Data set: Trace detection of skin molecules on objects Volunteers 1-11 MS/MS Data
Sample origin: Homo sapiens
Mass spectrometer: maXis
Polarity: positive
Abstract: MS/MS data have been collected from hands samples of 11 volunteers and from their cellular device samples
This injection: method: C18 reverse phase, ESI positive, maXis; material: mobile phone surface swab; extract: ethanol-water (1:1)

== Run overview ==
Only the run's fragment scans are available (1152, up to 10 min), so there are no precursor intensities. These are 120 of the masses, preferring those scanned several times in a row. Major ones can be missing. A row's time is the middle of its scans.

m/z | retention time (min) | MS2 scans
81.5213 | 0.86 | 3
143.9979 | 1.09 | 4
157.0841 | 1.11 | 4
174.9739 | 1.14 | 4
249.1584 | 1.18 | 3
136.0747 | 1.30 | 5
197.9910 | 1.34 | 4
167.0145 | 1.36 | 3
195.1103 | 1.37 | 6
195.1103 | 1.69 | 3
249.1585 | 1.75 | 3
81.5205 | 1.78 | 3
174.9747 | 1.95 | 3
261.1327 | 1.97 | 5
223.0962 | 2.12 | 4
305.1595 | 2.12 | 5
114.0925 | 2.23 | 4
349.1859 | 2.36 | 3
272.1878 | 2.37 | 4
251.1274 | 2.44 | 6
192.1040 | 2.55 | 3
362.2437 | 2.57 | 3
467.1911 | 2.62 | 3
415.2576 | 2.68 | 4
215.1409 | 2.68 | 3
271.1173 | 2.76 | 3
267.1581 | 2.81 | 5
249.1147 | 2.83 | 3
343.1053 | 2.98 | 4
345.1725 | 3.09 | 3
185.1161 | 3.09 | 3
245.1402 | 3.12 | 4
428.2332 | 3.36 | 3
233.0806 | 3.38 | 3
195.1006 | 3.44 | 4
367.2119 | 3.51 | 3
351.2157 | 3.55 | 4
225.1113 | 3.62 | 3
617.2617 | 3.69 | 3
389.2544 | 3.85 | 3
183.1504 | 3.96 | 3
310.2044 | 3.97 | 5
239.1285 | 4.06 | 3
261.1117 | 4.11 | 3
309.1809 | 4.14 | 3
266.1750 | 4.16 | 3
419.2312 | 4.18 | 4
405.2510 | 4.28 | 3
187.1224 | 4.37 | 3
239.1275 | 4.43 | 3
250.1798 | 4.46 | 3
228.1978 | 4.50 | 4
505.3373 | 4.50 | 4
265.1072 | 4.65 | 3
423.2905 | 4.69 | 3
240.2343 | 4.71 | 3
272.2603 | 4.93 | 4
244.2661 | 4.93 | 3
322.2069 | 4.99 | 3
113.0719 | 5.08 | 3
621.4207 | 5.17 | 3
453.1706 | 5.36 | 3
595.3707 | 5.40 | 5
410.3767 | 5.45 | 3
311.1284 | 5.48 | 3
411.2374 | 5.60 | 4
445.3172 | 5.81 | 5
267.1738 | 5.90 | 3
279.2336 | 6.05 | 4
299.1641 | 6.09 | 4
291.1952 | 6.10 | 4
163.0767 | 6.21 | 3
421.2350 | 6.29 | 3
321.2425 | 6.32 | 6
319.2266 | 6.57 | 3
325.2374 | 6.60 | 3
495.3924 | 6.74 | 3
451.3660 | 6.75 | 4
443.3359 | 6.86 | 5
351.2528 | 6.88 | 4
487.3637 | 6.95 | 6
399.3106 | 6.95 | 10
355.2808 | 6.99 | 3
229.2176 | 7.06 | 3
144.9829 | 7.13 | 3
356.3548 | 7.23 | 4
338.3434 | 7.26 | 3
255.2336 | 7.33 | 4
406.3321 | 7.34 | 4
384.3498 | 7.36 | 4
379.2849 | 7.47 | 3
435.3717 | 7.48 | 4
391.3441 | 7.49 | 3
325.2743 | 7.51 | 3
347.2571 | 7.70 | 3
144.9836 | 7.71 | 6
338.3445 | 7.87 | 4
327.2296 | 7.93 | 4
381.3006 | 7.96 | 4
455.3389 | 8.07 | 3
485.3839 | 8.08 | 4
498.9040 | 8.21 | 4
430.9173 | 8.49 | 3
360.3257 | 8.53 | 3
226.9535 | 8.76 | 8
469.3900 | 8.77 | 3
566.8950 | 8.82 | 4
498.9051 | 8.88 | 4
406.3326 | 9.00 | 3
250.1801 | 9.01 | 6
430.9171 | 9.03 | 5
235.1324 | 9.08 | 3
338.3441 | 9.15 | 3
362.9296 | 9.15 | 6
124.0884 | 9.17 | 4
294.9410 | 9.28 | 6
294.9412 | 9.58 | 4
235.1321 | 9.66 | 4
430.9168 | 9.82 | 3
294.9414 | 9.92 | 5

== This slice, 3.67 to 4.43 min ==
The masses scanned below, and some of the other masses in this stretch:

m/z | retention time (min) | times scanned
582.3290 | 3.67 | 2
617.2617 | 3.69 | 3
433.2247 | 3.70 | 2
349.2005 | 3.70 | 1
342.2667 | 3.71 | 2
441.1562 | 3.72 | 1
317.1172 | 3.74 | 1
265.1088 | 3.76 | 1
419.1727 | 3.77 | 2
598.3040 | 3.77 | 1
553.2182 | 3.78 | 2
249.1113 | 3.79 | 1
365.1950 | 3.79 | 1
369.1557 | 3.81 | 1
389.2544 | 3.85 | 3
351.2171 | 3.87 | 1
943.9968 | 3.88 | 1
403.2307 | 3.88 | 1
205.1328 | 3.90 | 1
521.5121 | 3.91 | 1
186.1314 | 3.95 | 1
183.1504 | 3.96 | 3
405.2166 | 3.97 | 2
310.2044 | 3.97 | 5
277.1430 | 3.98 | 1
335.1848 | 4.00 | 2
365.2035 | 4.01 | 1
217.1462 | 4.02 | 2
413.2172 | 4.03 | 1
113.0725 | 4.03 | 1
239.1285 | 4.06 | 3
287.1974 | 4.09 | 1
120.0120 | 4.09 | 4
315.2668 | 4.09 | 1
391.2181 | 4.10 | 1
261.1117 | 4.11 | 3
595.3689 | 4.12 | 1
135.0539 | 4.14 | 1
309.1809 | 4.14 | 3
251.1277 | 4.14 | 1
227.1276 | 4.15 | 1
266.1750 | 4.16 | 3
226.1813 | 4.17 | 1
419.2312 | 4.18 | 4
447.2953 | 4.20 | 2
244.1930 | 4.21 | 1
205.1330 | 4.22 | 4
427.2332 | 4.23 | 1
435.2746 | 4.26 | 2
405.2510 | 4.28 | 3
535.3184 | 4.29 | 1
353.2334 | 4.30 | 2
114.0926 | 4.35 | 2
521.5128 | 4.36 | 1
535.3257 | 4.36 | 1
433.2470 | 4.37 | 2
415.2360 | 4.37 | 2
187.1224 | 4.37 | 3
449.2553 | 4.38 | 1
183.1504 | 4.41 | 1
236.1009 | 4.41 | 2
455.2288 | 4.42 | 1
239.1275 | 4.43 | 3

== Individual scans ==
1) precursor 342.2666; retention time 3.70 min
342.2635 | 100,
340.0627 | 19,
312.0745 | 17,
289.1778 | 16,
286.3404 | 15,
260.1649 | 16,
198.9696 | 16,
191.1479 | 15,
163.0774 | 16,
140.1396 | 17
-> Tentative composition C19H36NO4+. This spectrum alone may not be enough to confirm it. Some main peaks are unassigned, so the spectrum may be mixed.

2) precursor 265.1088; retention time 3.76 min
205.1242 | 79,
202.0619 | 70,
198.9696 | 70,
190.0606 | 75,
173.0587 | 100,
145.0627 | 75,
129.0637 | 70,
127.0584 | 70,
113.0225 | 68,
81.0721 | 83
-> Tentative composition C14H17O5+.

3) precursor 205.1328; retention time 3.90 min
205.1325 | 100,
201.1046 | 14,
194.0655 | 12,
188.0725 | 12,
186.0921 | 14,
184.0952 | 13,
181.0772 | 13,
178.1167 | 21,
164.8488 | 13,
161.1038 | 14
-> Tentative composition C10H18N2NaO+. This spectrum alone may not be enough to confirm it. Some main peaks are unassigned, so the spectrum may be mixed.

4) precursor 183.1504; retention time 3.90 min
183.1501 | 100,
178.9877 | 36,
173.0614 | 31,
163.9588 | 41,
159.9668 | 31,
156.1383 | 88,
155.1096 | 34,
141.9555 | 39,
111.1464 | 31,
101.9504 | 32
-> Tentative composition C10H19N2O+. This spectrum alone may not be enough to confirm it. Some main peaks are unassigned, so the spectrum may be mixed.

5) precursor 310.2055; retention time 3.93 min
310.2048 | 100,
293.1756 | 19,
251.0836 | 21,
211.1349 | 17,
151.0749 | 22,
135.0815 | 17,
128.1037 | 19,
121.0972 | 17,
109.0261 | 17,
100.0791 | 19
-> Neutral losses: NH3 to 293.1756.

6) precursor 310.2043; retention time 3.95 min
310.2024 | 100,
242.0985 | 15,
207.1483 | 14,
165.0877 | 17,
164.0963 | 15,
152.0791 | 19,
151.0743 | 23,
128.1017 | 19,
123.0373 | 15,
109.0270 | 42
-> C17H28NO4+; most likely C17H27NO4 as [M+H]+. No structure assigned.

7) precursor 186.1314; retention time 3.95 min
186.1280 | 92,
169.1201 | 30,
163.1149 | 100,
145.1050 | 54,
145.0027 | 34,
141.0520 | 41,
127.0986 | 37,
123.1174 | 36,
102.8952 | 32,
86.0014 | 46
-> By mass alone: 123.1174 C9H15+.

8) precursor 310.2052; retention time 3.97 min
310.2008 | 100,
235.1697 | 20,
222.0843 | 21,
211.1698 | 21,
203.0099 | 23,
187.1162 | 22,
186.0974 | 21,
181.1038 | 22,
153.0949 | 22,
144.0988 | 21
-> Tentative composition C17H28NO4+. A better scan would help confirm this. Some main peaks are unassigned, so the spectrum may be mixed.

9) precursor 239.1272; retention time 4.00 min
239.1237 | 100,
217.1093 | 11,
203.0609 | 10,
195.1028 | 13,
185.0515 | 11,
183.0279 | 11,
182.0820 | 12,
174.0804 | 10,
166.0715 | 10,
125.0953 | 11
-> Tentative composition C11H20NaO4+.

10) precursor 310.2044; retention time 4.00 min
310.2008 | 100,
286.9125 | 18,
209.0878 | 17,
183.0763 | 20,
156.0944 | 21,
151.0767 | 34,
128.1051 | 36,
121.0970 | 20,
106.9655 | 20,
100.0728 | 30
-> Tentative composition C17H28NO4+. A better scan would help confirm this. Some main peaks are unassigned, so the spectrum may be mixed.

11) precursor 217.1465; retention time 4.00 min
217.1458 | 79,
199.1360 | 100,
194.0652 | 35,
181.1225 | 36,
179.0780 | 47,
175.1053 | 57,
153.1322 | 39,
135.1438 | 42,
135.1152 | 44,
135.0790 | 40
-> Neutral losses: 2 H2O to 181.1225.

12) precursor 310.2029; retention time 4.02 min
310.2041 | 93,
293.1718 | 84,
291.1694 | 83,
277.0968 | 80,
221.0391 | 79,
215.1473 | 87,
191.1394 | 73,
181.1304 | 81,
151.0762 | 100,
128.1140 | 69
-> Tentative composition C17H28NO4+. Some main peaks are unassigned, so the spectrum may be mixed.

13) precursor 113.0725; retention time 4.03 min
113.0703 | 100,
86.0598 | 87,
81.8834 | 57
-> C5H9N2O+; most likely C5H8N2O as [M+H]+. No structure assigned. A better scan would help confirm this.
Peaks: 113.0703: C5H9N2O+ precursor; 86.0598: C4H8NO+ loss of HCN
Possible structures for C5H8N2O [M+H]+ (probability): morpholine-3-carbonitrile, N#CC1COCCN1, p=0.13; something else, p=0.87

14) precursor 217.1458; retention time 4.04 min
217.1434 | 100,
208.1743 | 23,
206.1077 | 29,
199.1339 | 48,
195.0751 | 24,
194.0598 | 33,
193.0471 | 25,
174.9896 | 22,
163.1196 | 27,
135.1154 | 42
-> C11H21O4+; most likely C11H20O4 as [M+H]+. No structure assigned.

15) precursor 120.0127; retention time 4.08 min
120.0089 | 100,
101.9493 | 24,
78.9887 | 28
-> Likely inorganic or metal-containing ion. A better scan would help confirm this.

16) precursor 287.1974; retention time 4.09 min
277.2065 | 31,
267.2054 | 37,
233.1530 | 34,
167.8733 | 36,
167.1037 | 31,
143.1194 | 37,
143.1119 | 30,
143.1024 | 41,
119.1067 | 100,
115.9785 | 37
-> By mass alone: 119.1067 C6H15O2+.

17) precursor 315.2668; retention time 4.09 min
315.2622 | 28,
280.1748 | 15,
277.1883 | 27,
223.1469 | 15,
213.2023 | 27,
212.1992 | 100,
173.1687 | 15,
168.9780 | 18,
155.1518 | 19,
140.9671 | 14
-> Tentative composition C17H35N2O3+. Some main peaks are unassigned, so the spectrum may be mixed.

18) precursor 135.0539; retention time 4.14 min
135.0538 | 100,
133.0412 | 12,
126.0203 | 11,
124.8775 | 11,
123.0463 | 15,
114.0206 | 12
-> Tentative composition C5H8N2NaO+. Another ion of the same compound would help confirm this.

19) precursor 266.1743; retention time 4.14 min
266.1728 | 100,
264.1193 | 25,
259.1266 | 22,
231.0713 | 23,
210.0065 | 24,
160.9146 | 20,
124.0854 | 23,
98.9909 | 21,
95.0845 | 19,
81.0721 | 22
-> Tentative composition C13H25NNaO3+. Another ion of the same compound would help confirm this.

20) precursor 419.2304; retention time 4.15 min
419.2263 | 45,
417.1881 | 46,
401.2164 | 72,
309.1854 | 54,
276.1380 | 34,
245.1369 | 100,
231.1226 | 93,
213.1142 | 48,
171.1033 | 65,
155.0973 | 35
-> Neutral losses: H2O to 401.2164. Candidate ion formulas, none certain: C22H32FN4OS+, score 0.16.

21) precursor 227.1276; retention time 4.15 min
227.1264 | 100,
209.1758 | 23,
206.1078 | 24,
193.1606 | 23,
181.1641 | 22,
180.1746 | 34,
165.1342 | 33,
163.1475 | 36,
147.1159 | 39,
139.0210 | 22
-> No confident match or formula.

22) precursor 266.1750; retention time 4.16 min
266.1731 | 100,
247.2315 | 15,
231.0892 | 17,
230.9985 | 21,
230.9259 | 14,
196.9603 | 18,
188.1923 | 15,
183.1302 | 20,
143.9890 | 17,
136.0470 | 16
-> The ion is C13H25NNaO3+. Another ion of the same compound would help confirm this. Some main peaks are unassigned, so the spectrum may be mixed.

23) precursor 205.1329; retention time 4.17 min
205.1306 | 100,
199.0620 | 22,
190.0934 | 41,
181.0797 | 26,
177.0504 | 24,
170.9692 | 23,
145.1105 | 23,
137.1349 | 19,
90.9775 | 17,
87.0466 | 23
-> Neutral losses: C2H4O2 to 145.1105.

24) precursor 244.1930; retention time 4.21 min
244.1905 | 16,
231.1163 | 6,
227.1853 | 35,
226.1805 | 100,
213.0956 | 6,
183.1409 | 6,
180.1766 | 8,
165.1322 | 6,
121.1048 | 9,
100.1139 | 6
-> C13H26NO3+; most likely C13H25NO3 as [M+H]+. No structure assigned.
Peaks: 244.1905: C13H26NO3+ precursor; 226.1805: C13H24NO2+ loss of H2O

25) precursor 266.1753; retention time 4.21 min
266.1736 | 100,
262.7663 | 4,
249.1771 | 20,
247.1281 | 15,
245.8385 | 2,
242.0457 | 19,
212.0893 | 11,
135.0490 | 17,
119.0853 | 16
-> Comes out with scan 24, and together they fit one molecule, C13H25NO3, as [M+H]+ there and [M+Na]+ here. The ion is then C13H25NNaO3+.

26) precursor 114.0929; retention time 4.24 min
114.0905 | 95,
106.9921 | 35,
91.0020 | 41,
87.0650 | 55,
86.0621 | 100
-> Tentative composition C6H12NO+. A better scan would help confirm this. Some main peaks are unassigned, so the spectrum may be mixed.

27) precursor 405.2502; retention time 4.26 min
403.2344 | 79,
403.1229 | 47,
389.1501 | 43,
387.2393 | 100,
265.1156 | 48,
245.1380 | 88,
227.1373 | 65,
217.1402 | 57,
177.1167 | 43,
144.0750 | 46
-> Tentative composition C21H35F2O5+. A better scan would help confirm this. Some main peaks are unassigned, so the spectrum may be mixed.

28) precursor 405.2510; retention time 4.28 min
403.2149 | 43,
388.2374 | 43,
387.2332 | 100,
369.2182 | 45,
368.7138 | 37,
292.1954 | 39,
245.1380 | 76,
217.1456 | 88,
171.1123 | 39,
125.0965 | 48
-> Tentative composition C21H35F2O5+. A better scan would help confirm this. Some main peaks are unassigned, so the spectrum may be mixed.

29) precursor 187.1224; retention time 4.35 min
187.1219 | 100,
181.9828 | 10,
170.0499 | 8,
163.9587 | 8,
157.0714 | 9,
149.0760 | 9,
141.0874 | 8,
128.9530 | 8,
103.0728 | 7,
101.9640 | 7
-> The ion is C10H16N2Na+. Another ion of the same compound would help confirm this.

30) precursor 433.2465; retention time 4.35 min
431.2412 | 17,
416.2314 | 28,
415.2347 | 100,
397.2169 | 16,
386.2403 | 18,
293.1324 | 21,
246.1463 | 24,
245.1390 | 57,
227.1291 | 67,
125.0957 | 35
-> Tentative composition C21H37O9+.

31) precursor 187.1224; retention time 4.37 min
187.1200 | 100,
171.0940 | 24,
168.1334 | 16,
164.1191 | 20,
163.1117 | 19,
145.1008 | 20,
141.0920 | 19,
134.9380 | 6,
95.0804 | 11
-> The ion is C10H16N2Na+. Another ion of the same compound would help confirm this. Some main peaks are unassigned, so the spectrum may be mixed.

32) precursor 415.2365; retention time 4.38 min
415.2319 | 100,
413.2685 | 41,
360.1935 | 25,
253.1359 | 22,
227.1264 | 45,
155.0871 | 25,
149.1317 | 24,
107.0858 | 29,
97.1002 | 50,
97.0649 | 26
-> The ion is C21H35O8+. Another ion of the same compound would help confirm this. Some main peaks are unassigned, so the spectrum may be mixed.

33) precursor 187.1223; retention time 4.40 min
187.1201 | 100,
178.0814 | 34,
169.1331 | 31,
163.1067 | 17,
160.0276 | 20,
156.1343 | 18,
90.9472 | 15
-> The ion is C10H16N2Na+. Another ion of the same compound would help confirm this. Some main peaks are unassigned, so the spectrum may be mixed.

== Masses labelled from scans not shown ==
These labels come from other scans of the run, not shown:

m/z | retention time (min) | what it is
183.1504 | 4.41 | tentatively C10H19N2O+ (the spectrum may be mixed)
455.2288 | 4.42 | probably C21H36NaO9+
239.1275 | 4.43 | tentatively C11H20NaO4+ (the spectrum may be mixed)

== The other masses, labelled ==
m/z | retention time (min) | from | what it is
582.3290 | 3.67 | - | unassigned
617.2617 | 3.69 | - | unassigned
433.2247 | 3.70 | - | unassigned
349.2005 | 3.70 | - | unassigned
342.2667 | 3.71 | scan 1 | tentatively C19H36NO4+ (the spectrum may be mixed)
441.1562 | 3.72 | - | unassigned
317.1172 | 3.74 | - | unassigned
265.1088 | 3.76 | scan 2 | tentatively C14H17O5+
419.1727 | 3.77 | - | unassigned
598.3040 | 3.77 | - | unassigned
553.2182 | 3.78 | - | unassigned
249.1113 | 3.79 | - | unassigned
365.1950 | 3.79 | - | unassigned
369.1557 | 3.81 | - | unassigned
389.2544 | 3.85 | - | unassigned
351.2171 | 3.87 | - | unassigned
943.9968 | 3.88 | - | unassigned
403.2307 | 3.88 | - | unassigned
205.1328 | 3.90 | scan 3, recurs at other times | tentatively C10H18N2NaO+ (the spectrum may be mixed) (perhaps background, or a peak's tail)
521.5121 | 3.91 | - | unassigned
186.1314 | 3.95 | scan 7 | unassigned
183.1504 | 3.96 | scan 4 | tentatively C10H19N2O+ (the spectrum may be mixed)
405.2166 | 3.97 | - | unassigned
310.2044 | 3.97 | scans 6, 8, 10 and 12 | probably C17H27NO4 [M+H]+
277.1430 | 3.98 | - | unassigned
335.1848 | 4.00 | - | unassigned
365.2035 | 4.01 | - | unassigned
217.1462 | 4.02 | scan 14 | probably C11H20O4 [M+H]+
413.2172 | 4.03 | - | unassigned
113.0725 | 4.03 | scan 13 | probably C5H8N2O [M+H]+
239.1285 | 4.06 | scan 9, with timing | probably [M+Na]+ of the molecule that gives 217.1462 (C11H20O4)
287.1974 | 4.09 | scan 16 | unassigned
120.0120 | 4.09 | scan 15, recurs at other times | probably an inorganic or metal-containing ion (perhaps background, or a peak's tail)
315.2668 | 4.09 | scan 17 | tentatively C17H35N2O3+ (the spectrum may be mixed)
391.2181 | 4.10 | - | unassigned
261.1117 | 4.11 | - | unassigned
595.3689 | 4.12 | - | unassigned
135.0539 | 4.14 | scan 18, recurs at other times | tentatively C5H8N2NaO+ (perhaps background, or a peak's tail)
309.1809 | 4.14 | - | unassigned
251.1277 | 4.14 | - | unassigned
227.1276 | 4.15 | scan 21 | unassigned
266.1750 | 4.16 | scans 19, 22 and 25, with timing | probably [M+Na]+ of the molecule that gives 244.1930 (C13H25NO3)
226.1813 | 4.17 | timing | probably [M+H-H2O]+ of the molecule that gives 244.1930 (C13H25NO3)
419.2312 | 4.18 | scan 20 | unassigned
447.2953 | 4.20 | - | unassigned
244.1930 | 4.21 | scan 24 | probably C13H25NO3 [M+H]+
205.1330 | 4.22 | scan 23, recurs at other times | unassigned (perhaps background, or a peak's tail)
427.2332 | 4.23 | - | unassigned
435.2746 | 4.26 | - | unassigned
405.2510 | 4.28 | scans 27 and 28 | tentatively C21H35F2O5+ (the spectrum may be mixed)
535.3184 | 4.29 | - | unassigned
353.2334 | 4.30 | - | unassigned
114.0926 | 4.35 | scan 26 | tentatively C6H12NO+ (the spectrum may be mixed)
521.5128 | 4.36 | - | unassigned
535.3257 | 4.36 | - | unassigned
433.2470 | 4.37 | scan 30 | tentatively C21H37O9+
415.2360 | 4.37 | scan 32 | probably C21H35O8+ (the spectrum may be mixed)
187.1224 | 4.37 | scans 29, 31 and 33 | probably C10H16N2Na+
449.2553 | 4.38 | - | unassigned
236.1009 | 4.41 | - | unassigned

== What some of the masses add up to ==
- At 4.02 min, 2 masses probably come from one molecule, C11H20O4: 217.1462 [M+H]+ and 239.1285 [M+Na]+.
- At 4.21 min, 3 masses probably come from one molecule, C13H25NO3: 244.1930 [M+H]+, 266.1750 [M+Na]+ and 226.1813 [M+H-H2O]+.